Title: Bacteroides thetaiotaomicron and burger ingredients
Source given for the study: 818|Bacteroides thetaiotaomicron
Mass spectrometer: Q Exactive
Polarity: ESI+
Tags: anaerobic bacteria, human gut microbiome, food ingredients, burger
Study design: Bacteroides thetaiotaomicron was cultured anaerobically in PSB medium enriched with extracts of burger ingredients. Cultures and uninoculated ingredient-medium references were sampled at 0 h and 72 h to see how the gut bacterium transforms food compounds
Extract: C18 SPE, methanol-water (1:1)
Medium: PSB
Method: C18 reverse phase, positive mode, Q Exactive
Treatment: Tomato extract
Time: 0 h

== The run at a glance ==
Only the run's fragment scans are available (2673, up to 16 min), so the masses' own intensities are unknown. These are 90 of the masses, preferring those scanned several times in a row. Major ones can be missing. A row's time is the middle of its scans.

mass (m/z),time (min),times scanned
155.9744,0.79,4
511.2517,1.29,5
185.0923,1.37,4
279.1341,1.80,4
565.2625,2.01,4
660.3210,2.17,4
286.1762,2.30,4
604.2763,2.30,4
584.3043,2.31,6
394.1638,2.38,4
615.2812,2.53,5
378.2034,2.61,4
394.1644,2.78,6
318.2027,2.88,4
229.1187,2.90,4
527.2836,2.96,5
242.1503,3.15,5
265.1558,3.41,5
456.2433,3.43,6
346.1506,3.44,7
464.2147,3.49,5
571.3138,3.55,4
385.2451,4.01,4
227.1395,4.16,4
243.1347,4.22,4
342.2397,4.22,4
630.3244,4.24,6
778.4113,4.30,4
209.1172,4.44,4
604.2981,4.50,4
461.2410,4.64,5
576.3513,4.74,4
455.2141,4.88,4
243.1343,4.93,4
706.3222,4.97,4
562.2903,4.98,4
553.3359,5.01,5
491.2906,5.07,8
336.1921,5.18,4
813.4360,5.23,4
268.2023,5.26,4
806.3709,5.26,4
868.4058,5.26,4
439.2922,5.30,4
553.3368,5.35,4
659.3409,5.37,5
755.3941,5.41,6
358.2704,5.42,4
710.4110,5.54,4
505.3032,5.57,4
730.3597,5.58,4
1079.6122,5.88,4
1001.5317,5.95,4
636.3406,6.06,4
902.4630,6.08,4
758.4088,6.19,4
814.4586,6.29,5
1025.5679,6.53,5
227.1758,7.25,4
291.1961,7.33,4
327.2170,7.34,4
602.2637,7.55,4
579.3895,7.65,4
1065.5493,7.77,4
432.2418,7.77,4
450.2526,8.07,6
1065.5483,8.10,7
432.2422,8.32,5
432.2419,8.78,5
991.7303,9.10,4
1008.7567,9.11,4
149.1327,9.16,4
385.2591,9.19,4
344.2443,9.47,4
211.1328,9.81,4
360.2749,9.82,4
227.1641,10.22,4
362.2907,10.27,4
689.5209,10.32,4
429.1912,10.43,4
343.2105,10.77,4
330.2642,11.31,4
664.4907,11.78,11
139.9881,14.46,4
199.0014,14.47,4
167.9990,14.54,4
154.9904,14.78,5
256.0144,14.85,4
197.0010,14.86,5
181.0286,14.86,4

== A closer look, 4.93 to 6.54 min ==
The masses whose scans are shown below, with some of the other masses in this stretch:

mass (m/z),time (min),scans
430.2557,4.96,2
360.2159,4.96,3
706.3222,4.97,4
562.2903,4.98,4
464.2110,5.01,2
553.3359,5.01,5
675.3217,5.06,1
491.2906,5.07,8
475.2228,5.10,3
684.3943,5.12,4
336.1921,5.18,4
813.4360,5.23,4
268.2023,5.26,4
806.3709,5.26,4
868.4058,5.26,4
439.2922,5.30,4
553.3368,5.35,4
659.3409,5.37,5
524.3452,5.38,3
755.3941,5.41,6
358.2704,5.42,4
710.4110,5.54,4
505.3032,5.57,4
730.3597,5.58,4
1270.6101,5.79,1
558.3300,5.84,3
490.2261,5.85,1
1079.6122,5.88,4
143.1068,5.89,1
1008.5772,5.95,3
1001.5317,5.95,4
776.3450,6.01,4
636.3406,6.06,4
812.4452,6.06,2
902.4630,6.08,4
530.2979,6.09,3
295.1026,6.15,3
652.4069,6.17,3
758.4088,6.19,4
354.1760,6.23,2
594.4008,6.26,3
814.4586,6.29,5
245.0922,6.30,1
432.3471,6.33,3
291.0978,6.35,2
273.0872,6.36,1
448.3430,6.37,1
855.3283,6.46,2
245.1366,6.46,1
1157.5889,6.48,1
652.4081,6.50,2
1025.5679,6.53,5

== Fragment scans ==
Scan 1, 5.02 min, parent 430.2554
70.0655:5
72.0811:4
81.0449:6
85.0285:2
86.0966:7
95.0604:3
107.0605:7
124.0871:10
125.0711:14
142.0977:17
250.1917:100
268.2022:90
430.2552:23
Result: Likely formula C20H35N3O7 ([M+H]+, ion C20H36N3O7+). Estimated probability 0.99.
Fragment ions:
m/z 70.0655 C4H8N+
m/z 81.0449 C4H5N2+
m/z 86.0966 C5H12N+
m/z 107.0605 C6H7N2+
m/z 124.0871 C6H10N3+
m/z 125.0711 C6H9N2O+
m/z 142.0977 C6H12N3O+
m/z 250.1917 C14H24N3O+
m/z 268.2022 C14H26N3O2+
m/z 430.2552 C20H36N3O7+ precursor
Candidates for C20H35N3O7 [M+H]+, with the chance of each:
CCCCCCCC(=O)NC(COC1OC(CO)C(O)C(O)C1O)Cc1cnc[nH]1 (in silico) (0.22)
not listed (0.78)

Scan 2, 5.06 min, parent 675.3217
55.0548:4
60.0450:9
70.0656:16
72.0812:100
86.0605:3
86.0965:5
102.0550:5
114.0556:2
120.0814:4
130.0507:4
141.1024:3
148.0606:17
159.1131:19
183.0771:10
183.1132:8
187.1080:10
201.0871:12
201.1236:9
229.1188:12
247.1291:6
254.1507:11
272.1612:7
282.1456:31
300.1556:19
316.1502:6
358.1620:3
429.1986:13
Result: Likely formula C28H46N6O13 ([M+H]+, ion C28H47N6O13+). Estimated probability 0.92.
Fragment ions:
m/z 55.0548 C4H7+
m/z 60.0450 C2H6NO+
m/z 70.0656 C4H8N+
m/z 72.0812 C4H10N+
m/z 86.0965 C5H12N+
m/z 102.0550 C4H8NO2+
m/z 148.0606 C5H10NO4+
m/z 159.1131 C7H15N2O2+
m/z 183.0771 C8H11N2O3+
m/z 183.1132 C9H15N2O2+
m/z 187.1080 C8H15N2O3+
m/z 201.0871 C8H13N2O4+
m/z 201.1236 C9H17N2O3+
m/z 229.1188 C10H17N2O4+
m/z 247.1291 C10H19N2O5+
m/z 254.1507 C12H20N3O3+
m/z 272.1612 C12H22N3O4+
m/z 282.1456 C13H20N3O4+
m/z 300.1556 C13H22N3O5+
m/z 316.1502 C13H22N3O6+
Candidates for C28H46N6O13 [M+H]+, with the chance of each:
CC(=O)NC(C)C(=O)NC(CO)C(=O)NC(C(=O)NC(CCC(=O)O)C(=O)NC(C(=O)NC(CCC(=O)O)C(=O)O)C(C)C)C(C)C (in silico) (0.15)
not listed (0.85)

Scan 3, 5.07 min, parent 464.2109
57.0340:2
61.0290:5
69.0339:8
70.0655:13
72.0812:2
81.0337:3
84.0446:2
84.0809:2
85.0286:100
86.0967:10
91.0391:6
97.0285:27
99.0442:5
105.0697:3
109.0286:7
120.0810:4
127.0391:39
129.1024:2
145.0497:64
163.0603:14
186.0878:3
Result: Likely formula C20H30O11 ([M+NH4]+, ion C20H34NO11+). Estimated probability 0.99.
Fragment ions:
m/z 61.0290 C2H5O2+
m/z 69.0339 C4H5O+
m/z 85.0286 C4H5O2+
m/z 91.0391 C3H7O3+
m/z 97.0285 C5H5O2+
m/z 99.0442 C5H7O2+
m/z 109.0286 C6H5O2+
m/z 127.0391 C6H7O3+
m/z 145.0497 C6H9O4+
m/z 163.0603 C6H11O5+
Candidates for C20H30O11 [M+NH4]+, with the chance of each:
OCC1OC(OCC2OC(OCCc3ccccc3)C(O)C(O)C2O)C(O)C(O)C1O (0.13)
Phenethyl sophoroside, OCC1OC(OC2C(OCCc3ccccc3)OC(CO)C(O)C2O)C(O)C(O)C1O (0.07)
not listed (0.80)

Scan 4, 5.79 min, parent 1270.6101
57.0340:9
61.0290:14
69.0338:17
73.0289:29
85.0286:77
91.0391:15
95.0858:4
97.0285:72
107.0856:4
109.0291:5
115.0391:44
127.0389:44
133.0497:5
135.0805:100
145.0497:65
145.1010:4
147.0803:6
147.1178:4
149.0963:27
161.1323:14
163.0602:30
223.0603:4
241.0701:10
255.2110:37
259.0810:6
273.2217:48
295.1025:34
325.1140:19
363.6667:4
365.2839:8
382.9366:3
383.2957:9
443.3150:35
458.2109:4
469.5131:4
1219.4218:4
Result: Composition C58H96NO29+; not identified further. Estimated probability 0.97.
Fragment ions:
m/z 57.0340 C3H5O+
m/z 61.0290 C2H5O2+
m/z 69.0338 C4H5O+
m/z 73.0289 C3H5O2+
m/z 85.0286 C4H5O2+
m/z 91.0391 C3H7O3+
m/z 97.0285 C5H5O2+
m/z 107.0856 C8H11+
m/z 109.0291 C6H5O2+
m/z 115.0391 C5H7O3+
m/z 127.0389 C6H7O3+
m/z 133.0497 C5H9O4+
m/z 135.0805 C9H11O+
m/z 145.0497 C6H9O4+
m/z 147.0803 C10H11O+
m/z 147.1178 C11H15+
m/z 149.0963 C10H13O+
m/z 161.1323 C12H17+
m/z 163.0602 C6H11O5+
m/z 241.0701 C11H13O6+
m/z 255.2110 C19H27+
m/z 259.0810 C11H15O7+
m/z 273.2217 C19H29O+
m/z 295.1025 C11H19O9+
m/z 325.1140 C12H21O10+
m/z 365.2839 C26H37O+
m/z 383.2957 C26H39O2+
m/z 443.3150 C28H43O4+
Candidates for C58H95NO29 [M+H]+, with the chance of each:
Esculeoside A, CC(=O)OC1CC(COC2OC(CO)C(O)C(O)C2O)CNC12OC1CC3C4CCC5CC(OC6OC(CO)C(OC7OC(CO)C(O)C(OC8OCC(O)C(O)C8O)C7OC7OC(CO)C(O)C(O)C7O)C(O)C6O)CCC5(C)C4CCC3(C)C1C2C (0.12)
not listed (0.88)

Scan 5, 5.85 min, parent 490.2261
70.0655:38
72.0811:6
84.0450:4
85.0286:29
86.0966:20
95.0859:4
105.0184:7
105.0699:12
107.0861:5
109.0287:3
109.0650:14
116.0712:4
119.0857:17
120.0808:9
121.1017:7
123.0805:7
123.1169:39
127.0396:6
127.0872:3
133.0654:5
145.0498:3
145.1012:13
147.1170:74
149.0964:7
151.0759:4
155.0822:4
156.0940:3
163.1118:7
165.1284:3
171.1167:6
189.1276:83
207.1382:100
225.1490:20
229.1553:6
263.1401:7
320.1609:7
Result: Composition C22H36NO11+; not identified further. Estimated probability 0.98.
Fragment ions:
m/z 85.0286 C4H5O2+
m/z 105.0184 C3H5O4+
m/z 105.0699 C8H9+
m/z 107.0861 C8H11+
m/z 109.0650 C7H9O+
m/z 119.0857 C9H11+
m/z 121.1017 C9H13+
m/z 123.0805 C8H11O+
m/z 123.1169 C9H15+
m/z 127.0396 C6H7O3+
m/z 133.0654 C9H9O+
m/z 145.1012 C11H13+
m/z 147.1170 C11H15+
m/z 149.0964 C10H13O+
m/z 163.1118 C11H15O+
m/z 171.1167 C13H15+
m/z 189.1276 C13H17O+
m/z 207.1382 C13H19O2+
m/z 225.1490 C13H21O3+

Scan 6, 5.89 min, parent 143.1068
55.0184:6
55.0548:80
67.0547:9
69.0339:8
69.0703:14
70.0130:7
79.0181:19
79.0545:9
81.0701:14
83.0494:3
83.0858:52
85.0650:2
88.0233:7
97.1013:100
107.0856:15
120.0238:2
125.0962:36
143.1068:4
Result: Likely formula C8H14O2 ([M+H]+, ion C8H15O2+). Estimated probability 0.95.
Fragment ions:
m/z 55.0184 C3H3O+ (loss of C5H12O)
m/z 55.0548 C4H7+ (loss of C4H8O2)
m/z 67.0547 C5H7+ (loss of C3H8O2)
m/z 69.0339 C4H5O+ (loss of C4H10O)
m/z 69.0703 C5H9+ (loss of C3H6O2)
m/z 79.0545 C6H7+
m/z 81.0701 C6H9+ (loss of C2H6O2)
m/z 83.0858 C6H11+ (loss of C2H4O2)
m/z 97.1013 C7H13+ (loss of CH2O2)
m/z 107.0856 C8H11+ (loss of 2 H2O)
m/z 125.0962 C8H13O+ (loss of H2O)
m/z 143.1068 C8H15O2+ precursor
Candidates for C8H14O2 [M+H]+, with the chance of each:
CCCC1CCCC(=O)O1 (0.26)
gamma-Octanolactone, CCCCC1CCC(=O)O1 (0.13)
6,6-dimethyloxepan-2-one, CC1(C)CCCC(=O)OC1 (0.03)
not listed (0.58)

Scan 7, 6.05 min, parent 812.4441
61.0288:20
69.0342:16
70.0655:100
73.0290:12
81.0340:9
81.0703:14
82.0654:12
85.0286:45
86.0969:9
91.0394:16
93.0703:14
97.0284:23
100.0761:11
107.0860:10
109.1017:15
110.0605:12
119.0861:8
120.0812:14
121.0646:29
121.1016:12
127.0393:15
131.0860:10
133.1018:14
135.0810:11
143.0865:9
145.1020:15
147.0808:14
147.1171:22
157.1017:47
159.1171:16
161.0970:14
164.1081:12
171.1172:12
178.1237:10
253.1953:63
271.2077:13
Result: Composition C41H66NO15+; not identified further. Estimated probability 0.92.
Fragment ions:
m/z 61.0288 C2H5O2+
m/z 69.0342 C4H5O+
m/z 70.0655 C4H8N+
m/z 73.0290 C3H5O2+
m/z 81.0340 C5H5O+
m/z 81.0703 C6H9+
m/z 82.0654 C5H8N+
m/z 85.0286 C4H5O2+
m/z 86.0969 C5H12N+
m/z 91.0394 C3H7O3+
m/z 93.0703 C7H9+
m/z 97.0284 C5H5O2+
m/z 100.0761 C5H10NO+
m/z 107.0860 C8H11+
m/z 109.1017 C8H13+
m/z 110.0605 C6H8NO+
m/z 119.0861 C9H11+
m/z 120.0812 C8H10N+
m/z 121.0646 C8H9O+
m/z 121.1016 C9H13+
m/z 127.0393 C6H7O3+
m/z 131.0860 C10H11+
m/z 133.1018 C10H13+
m/z 135.0810 C9H11O+
m/z 143.0865 C11H11+
m/z 145.1020 C11H13+
m/z 147.0808 C10H11O+
m/z 147.1171 C11H15+
m/z 157.1017 C12H13+
m/z 159.1171 C12H15+
m/z 161.0970 C11H13O+
m/z 164.1081 C10H14NO+
m/z 171.1172 C13H15+
m/z 178.1237 C11H16NO+
m/z 253.1953 C19H25+

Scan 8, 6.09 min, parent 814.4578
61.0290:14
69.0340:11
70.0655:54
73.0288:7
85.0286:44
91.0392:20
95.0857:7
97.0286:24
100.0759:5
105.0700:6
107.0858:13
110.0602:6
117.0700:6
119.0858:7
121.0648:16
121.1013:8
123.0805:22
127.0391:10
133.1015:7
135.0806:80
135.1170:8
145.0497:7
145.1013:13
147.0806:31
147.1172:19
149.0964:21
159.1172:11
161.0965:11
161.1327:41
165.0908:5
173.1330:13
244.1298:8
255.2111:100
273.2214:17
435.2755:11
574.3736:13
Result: Composition C41H68NO15+; not identified further. Estimated probability 0.92.
Fragment ions:
m/z 61.0290 C2H5O2+
m/z 69.0340 C4H5O+
m/z 70.0655 C4H8N+
m/z 73.0288 C3H5O2+
m/z 85.0286 C4H5O2+
m/z 91.0392 C3H7O3+
m/z 95.0857 C7H11+
m/z 97.0286 C5H5O2+
m/z 100.0759 C5H10NO+
m/z 105.0700 C8H9+
m/z 107.0858 C8H11+
m/z 110.0602 C6H8NO+
m/z 117.0700 C9H9+
m/z 119.0858 C9H11+
m/z 121.0648 C8H9O+
m/z 121.1013 C9H13+
m/z 123.0805 C8H11O+
m/z 127.0391 C6H7O3+
m/z 133.1015 C10H13+
m/z 135.0806 C9H11O+
m/z 135.1170 C10H15+
m/z 145.0497 C6H9O4+
m/z 145.1013 C11H13+
m/z 147.0806 C10H11O+
m/z 147.1172 C11H15+
m/z 149.0964 C10H13O+
m/z 159.1172 C12H15+
m/z 161.0965 C11H13O+
m/z 161.1327 C12H17+
m/z 165.0908 C10H13O2+
m/z 173.1330 C13H17+
m/z 255.2111 C19H27+
m/z 273.2214 C19H29O+
m/z 435.2755 C25H39O6+
m/z 574.3736 C33H52NO7+

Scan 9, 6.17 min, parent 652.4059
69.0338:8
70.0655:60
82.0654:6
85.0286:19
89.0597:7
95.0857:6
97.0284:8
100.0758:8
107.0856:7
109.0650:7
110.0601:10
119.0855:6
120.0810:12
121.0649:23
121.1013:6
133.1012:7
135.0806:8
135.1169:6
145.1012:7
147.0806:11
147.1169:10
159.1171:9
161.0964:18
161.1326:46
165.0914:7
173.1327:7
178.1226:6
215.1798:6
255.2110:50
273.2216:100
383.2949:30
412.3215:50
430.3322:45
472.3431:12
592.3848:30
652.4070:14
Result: Likely formula C35H57NO10 ([M+H]+, ion C35H58NO10+). Estimated probability 0.97.
Fragment ions:
m/z 69.0338 C4H5O+
m/z 70.0655 C4H8N+
m/z 82.0654 C5H8N+
m/z 85.0286 C4H5O2+
m/z 95.0857 C7H11+
m/z 97.0284 C5H5O2+
m/z 100.0758 C5H10NO+
m/z 107.0856 C8H11+
m/z 109.0650 C7H9O+
m/z 110.0601 C6H8NO+
m/z 119.0855 C9H11+
m/z 120.0810 C8H10N+
m/z 121.0649 C8H9O+
m/z 121.1013 C9H13+
m/z 133.1012 C10H13+
m/z 135.0806 C9H11O+
m/z 135.1169 C10H15+
m/z 145.1012 C11H13+
m/z 147.0806 C10H11O+
m/z 147.1169 C11H15+
m/z 159.1171 C12H15+
m/z 161.0964 C11H13O+
m/z 161.1326 C12H17+
m/z 165.0914 C10H13O2+
m/z 173.1327 C13H17+
m/z 178.1226 C11H16NO+
m/z 215.1798 C16H23+
m/z 255.2110 C19H27+
m/z 273.2216 C19H29O+
m/z 383.2949 C26H39O2+
m/z 412.3215 C27H42NO2+
m/z 430.3322 C27H44NO3+
m/z 472.3431 C29H46NO4+
m/z 592.3848 C33H54NO8+ (loss of C2H4O2)
m/z 652.4070 C35H58NO10+ precursor
Candidates for C35H57NO10 [M+H]+, with the chance of each:
CC(=O)OC1CC(CO)CNC12OC1CC3C4CCC5CC(OC6OC(CO)C(O)C(O)C6O)CCC5(C)C4CCC3(C)C1C2C (in silico) (0.11)
not listed (0.89)

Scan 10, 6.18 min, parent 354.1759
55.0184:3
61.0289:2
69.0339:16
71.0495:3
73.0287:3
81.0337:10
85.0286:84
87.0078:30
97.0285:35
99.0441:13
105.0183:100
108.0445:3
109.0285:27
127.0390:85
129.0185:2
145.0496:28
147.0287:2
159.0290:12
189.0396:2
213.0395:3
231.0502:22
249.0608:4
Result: Likely formula C14H24O9 ([M+NH4]+, ion C14H28NO9+). Estimated probability 1.00.
Fragment ions:
m/z 69.0339 C4H5O+
m/z 81.0337 C5H5O+
m/z 85.0286 C4H5O2+
m/z 87.0078 C3H3O3+
m/z 97.0285 C5H5O2+
m/z 99.0441 C5H7O2+
m/z 105.0183 C3H5O4+
m/z 109.0285 C6H5O2+
m/z 127.0390 C6H7O3+
m/z 145.0496 C6H9O4+
m/z 159.0290 C6H7O5+
Candidates for C14H24O9 [M+NH4]+, with the chance of each:
CC(C)CCOC1OC(COC(=O)CC(=O)O)C(O)C(O)C1O (in silico) (0.07)
CCCCCOC1OC(COC(=O)CC(=O)O)C(O)C(O)C1O (in silico) (0.05)
not listed (0.88)

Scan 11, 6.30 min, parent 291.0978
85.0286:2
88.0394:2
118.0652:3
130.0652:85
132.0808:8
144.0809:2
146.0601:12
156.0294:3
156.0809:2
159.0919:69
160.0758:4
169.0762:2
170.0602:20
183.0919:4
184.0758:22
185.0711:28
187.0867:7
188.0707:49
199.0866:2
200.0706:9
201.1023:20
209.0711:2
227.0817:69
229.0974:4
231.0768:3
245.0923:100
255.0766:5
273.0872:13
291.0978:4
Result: [M+H]+ of C14H14N2O5; best candidate, uncertain: Malonyltryptophan, O=C(O)CC(=O)NC(Cc1c[nH]c2ccccc12)C(=O)O. Estimated probability 0.68.
Fragment ions:
m/z 130.0652 C9H8N+
m/z 132.0808 C9H10N+
m/z 146.0601 C9H8NO+
m/z 159.0919 C10H11N2+
m/z 170.0602 C11H8NO+
m/z 183.0919 C12H11N2+
m/z 184.0758 C12H10NO+
m/z 185.0711 C11H9N2O+
m/z 187.0867 C11H11N2O+
m/z 188.0707 C11H10NO2+
m/z 200.0706 C12H10NO2+ (loss of C2H5NO3)
m/z 201.1023 C12H13N2O+ (loss of C2H2O4)
m/z 227.0817 C13H11N2O2+ (loss of CH2O2 + H2O)
m/z 245.0923 C13H13N2O3+ (loss of CH2O2)
m/z 255.0766 C14H11N2O3+ (loss of 2 H2O)
m/z 273.0872 C14H13N2O4+ (loss of H2O)
m/z 291.0978 C14H15N2O5+ precursor
Candidates for C14H14N2O5 [M+H]+, with the chance of each:
Malonyltryptophan, O=C(O)CC(=O)NC(Cc1c[nH]c2ccccc12)C(=O)O (0.68)
not listed (0.32)

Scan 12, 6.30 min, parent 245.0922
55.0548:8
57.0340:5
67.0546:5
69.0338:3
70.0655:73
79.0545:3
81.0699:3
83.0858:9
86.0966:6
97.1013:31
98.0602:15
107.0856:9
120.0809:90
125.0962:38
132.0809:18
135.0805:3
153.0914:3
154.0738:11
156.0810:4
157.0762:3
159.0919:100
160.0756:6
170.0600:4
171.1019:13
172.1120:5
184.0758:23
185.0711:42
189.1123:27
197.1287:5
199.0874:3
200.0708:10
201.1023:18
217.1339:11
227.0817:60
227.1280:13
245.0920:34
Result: Composition C13H13N2O3+; not identified further. Estimated probability 0.92.
Fragment ions:
m/z 55.0548 C4H7+
m/z 57.0340 C3H5O+
m/z 67.0546 C5H7+
m/z 70.0655 C4H8N+
m/z 98.0602 C5H8NO+
m/z 120.0809 C8H10N+
m/z 132.0809 C9H10N+
m/z 154.0738 C7H10N2O2+•
m/z 156.0810 C11H10N+ (loss of C2H3NO3)
m/z 159.0919 C10H11N2+ (loss of C3H2O3)
m/z 160.0756 C10H10NO+ (loss of C3H3NO2)
m/z 170.0600 C11H8NO+ (loss of C2H5NO2)
m/z 184.0758 C12H10NO+ (loss of CH3NO2)
m/z 185.0711 C11H9N2O+ (loss of C2H4O2)
m/z 200.0708 C12H10NO2+ (loss of CH3NO)
m/z 201.1023 C12H13N2O+ (loss of CO2)
m/z 227.0817 C13H11N2O2+ (loss of H2O)
m/z 245.0920 C13H13N2O3+ precursor

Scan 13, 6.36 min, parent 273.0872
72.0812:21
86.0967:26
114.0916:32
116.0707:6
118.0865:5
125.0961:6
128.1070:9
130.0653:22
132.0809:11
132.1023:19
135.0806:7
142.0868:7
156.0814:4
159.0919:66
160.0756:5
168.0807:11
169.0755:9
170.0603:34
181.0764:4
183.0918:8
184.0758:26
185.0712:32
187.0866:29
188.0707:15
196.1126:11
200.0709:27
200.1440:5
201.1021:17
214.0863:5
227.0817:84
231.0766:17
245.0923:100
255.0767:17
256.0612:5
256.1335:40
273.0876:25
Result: Appears at about the same time as scan 11, and the two masses fit one molecule, C14H14N2O5, as [M+H]+ there and [M+H-H2O]+ here. So this ion is probably C14H13N2O4+.
Fragment ions:
m/z 130.0653 C9H8N+
m/z 132.0809 C9H10N+
m/z 156.0814 C11H10N+
m/z 159.0919 C10H11N2+
m/z 160.0756 C10H10NO+
m/z 168.0807 C12H10N+
m/z 169.0755 C11H9N2+
m/z 170.0603 C11H8NO+
m/z 183.0918 C12H11N2+ (loss of C2H2O4)
m/z 184.0758 C12H10NO+ (loss of C2H3NO3)
m/z 185.0712 C11H9N2O+ (loss of C3H4O3)
m/z 187.0866 C11H11N2O+ (loss of C3H2O3)
m/z 188.0707 C11H10NO2+ (loss of C3H3NO2)
m/z 200.0709 C12H10NO2+ (loss of C2H3NO2)
m/z 201.1021 C12H13N2O+ (loss of C2O3)
m/z 214.0863 C13H12NO2+ (loss of CHNO2)
m/z 227.0817 C13H11N2O2+ (loss of CH2O2)
m/z 231.0766 C12H11N2O3+ (loss of C2H2O)
m/z 245.0923 C13H13N2O3+ (loss of CO)
m/z 255.0767 C14H11N2O3+ (loss of H2O)
m/z 256.0612 C14H10NO4+ (loss of NH3)
m/z 273.0876 C14H13N2O4+ precursor

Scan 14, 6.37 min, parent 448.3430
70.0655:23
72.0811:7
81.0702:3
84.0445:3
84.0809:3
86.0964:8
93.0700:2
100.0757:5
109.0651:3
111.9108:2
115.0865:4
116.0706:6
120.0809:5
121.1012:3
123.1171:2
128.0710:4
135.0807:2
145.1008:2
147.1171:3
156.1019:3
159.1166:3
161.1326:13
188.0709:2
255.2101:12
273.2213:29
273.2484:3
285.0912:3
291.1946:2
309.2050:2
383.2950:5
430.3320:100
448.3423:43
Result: Composition C27H46NO4+; not identified further. Estimated probability 1.00.
Fragment ions:
m/z 70.0655 C4H8N+
m/z 72.0811 C4H10N+
m/z 86.0964 C5H12N+
m/z 100.0757 C5H10NO+
m/z 116.0706 C5H10NO2+
m/z 120.0809 C8H10N+
m/z 161.1326 C12H17+
m/z 255.2101 C19H27+
m/z 273.2213 C19H29O+
m/z 383.2950 C26H39O2+
m/z 430.3320 C27H44NO3+ (loss of H2O)
m/z 448.3423 C27H46NO4+ precursor

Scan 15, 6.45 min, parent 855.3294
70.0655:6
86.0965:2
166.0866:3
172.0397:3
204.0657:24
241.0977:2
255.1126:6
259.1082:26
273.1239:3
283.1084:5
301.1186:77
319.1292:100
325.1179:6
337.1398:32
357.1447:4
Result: Tentative composition C41H51N4O16+. Estimated probability 0.77.
Fragment ions:
m/z 70.0655 C4H8N+
m/z 204.0657 C11H10NO3+
m/z 255.1126 C15H15N2O2+
m/z 259.1082 C14H15N2O3+
m/z 283.1084 C16H15N2O3+
m/z 301.1186 C16H17N2O4+
m/z 319.1292 C16H19N2O5+
m/z 325.1179 C18H17N2O4+
m/z 337.1398 C16H21N2O6+

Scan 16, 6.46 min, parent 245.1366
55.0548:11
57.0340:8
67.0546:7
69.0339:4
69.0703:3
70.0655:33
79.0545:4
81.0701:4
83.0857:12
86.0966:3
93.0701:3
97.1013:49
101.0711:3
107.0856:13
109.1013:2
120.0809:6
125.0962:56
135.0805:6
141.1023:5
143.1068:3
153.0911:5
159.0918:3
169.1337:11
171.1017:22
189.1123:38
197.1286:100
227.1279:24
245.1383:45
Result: Low-mass fragments fit 171.1017 C9H15O3+, 169.1337 C9H17N2O+, 125.0962 C8H13O+, 120.0809 C8H10N+, 107.0856 C8H11+, 97.1013 C7H13+, 83.0857 C6H11+, 70.0655 C4H8N+, 67.0546 C5H7+, 55.0548 C4H7+. Often a marker: 70.0655 (proline immonium); isomers are possible. No confident formula. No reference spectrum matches.

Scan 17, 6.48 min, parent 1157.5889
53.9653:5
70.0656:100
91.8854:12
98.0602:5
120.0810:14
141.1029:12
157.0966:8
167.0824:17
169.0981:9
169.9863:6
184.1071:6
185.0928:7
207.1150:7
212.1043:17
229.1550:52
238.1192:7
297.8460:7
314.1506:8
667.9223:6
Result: Tentative composition C53H81N12O17+. Estimated probability 0.63.
Fragment ions:
m/z 70.0656 C4H8N+
m/z 98.0602 C5H8NO+
m/z 120.0810 C8H10N+
m/z 141.1029 C7H13N2O+
m/z 157.0966 C7H13N2O2+
m/z 167.0824 C8H11N2O2+
m/z 169.0981 C8H13N2O2+
m/z 185.0928 C8H13N2O3+
m/z 212.1043 C11H16O4+•
m/z 229.1550 C11H21N2O3+
m/z 238.1192 C11H16N3O3+
m/z 314.1506 C17H20N3O3+

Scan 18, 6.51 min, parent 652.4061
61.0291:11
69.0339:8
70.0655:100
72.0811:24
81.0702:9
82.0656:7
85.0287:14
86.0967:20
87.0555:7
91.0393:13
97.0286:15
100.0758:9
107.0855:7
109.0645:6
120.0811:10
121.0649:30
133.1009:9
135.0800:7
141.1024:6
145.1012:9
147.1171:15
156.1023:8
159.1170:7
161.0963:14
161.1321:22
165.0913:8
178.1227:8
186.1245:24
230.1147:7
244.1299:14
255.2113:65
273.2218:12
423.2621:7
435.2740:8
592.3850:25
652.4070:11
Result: Likely formula C35H57NO10 ([M+H]+, ion C35H58NO10+). This scan alone may not settle the call. Estimated probability 0.82.
Fragment ions:
m/z 61.0291 C2H5O2+
m/z 69.0339 C4H5O+
m/z 70.0655 C4H8N+
m/z 72.0811 C4H10N+
m/z 81.0702 C6H9+
m/z 82.0656 C5H8N+
m/z 85.0287 C4H5O2+
m/z 86.0967 C5H12N+
m/z 91.0393 C3H7O3+
m/z 97.0286 C5H5O2+
m/z 100.0758 C5H10NO+
m/z 107.0855 C8H11+
m/z 109.0645 C7H9O+
m/z 120.0811 C8H10N+
m/z 121.0649 C8H9O+
m/z 133.1009 C10H13+
m/z 135.0800 C9H11O+
m/z 145.1012 C11H13+
m/z 147.1171 C11H15+
m/z 156.1023 C8H14NO2+
m/z 159.1170 C12H15+
m/z 161.0963 C11H13O+
m/z 161.1321 C12H17+
m/z 165.0913 C10H13O2+
m/z 178.1227 C11H16NO+
m/z 255.2113 C19H27+
m/z 273.2218 C19H29O+
m/z 435.2740 C25H39O6+
m/z 592.3850 C33H54NO8+ (loss of C2H4O2)
m/z 652.4070 C35H58NO10+ precursor

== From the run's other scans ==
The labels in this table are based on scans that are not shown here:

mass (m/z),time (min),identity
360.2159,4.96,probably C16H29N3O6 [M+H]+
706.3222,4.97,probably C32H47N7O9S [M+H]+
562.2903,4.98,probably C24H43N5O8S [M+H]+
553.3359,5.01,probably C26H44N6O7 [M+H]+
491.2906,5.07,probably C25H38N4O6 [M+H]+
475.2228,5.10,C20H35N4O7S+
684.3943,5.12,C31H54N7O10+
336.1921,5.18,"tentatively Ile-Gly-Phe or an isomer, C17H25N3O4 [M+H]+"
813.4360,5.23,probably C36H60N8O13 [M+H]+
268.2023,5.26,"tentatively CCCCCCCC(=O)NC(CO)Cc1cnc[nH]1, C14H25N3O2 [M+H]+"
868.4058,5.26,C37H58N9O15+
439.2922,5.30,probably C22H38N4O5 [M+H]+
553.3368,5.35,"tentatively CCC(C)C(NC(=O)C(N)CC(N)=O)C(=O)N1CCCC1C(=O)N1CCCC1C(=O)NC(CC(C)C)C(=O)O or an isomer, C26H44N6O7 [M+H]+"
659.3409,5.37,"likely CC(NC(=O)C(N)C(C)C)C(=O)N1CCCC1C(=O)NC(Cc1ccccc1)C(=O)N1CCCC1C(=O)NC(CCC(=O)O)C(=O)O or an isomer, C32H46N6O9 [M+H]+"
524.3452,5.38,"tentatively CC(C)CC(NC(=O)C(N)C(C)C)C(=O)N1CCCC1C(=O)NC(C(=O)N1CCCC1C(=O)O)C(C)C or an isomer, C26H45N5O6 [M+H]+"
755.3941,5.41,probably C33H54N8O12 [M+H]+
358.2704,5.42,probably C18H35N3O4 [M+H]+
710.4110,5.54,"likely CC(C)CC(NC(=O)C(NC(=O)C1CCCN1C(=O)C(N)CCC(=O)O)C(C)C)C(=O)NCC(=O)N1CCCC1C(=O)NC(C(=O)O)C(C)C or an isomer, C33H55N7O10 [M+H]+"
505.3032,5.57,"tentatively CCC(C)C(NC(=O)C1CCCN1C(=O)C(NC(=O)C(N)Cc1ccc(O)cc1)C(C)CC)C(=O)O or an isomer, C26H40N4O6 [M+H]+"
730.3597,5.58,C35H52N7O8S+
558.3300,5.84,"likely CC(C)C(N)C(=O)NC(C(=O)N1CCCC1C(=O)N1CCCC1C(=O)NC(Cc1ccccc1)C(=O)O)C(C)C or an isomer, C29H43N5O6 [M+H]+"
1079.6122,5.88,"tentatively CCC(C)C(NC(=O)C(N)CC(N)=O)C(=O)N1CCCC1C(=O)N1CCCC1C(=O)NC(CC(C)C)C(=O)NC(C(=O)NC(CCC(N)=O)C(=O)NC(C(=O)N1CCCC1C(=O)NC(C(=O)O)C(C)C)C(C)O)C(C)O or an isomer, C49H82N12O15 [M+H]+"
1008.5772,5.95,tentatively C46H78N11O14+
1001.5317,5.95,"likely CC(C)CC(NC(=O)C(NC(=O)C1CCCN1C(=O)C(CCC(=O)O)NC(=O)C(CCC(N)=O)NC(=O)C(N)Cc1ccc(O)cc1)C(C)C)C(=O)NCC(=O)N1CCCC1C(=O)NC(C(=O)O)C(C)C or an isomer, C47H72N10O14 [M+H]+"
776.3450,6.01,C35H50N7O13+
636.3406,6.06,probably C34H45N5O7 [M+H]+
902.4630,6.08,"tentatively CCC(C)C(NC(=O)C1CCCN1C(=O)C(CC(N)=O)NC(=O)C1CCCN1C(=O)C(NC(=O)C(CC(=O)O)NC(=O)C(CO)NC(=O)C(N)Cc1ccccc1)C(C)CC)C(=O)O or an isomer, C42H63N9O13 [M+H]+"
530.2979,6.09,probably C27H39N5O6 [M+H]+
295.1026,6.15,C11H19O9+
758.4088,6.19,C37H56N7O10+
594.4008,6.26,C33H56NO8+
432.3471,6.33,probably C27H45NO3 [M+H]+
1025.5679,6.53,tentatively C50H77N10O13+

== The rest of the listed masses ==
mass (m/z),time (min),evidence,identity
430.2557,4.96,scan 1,probably C20H35N3O7 [M+H]+
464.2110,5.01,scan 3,probably C20H30O11 [M+NH4]+
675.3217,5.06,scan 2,probably C28H46N6O13 [M+H]+
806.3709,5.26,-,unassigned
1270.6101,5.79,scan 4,C58H96NO29+
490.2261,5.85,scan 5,C22H36NO11+
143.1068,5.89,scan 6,probably C8H14O2 [M+H]+
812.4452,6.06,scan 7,C41H66NO15+
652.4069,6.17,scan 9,probably C35H57NO10 [M+H]+
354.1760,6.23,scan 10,probably C14H24O9 [M+NH4]+
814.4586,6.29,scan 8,C41H68NO15+
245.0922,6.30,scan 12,C13H13N2O3+
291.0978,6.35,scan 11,"tentatively Malonyltryptophan, C14H14N2O5 [M+H]+"
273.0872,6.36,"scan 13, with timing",probably [M+H-H2O]+ of the molecule that gives 291.0978 (tentatively Malonyltryptophan)
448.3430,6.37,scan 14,C27H46NO4+
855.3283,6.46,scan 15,tentatively C41H51N4O16+
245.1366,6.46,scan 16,unassigned
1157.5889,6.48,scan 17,tentatively C53H81N12O17+
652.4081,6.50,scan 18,probably C35H57NO10 [M+H]+

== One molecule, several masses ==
- At 6.35 min, 2 masses probably come from one molecule, tentatively Malonyltryptophan (C14H14N2O5): 291.0978 [M+H]+ and 273.0872 [M+H-H2O]+.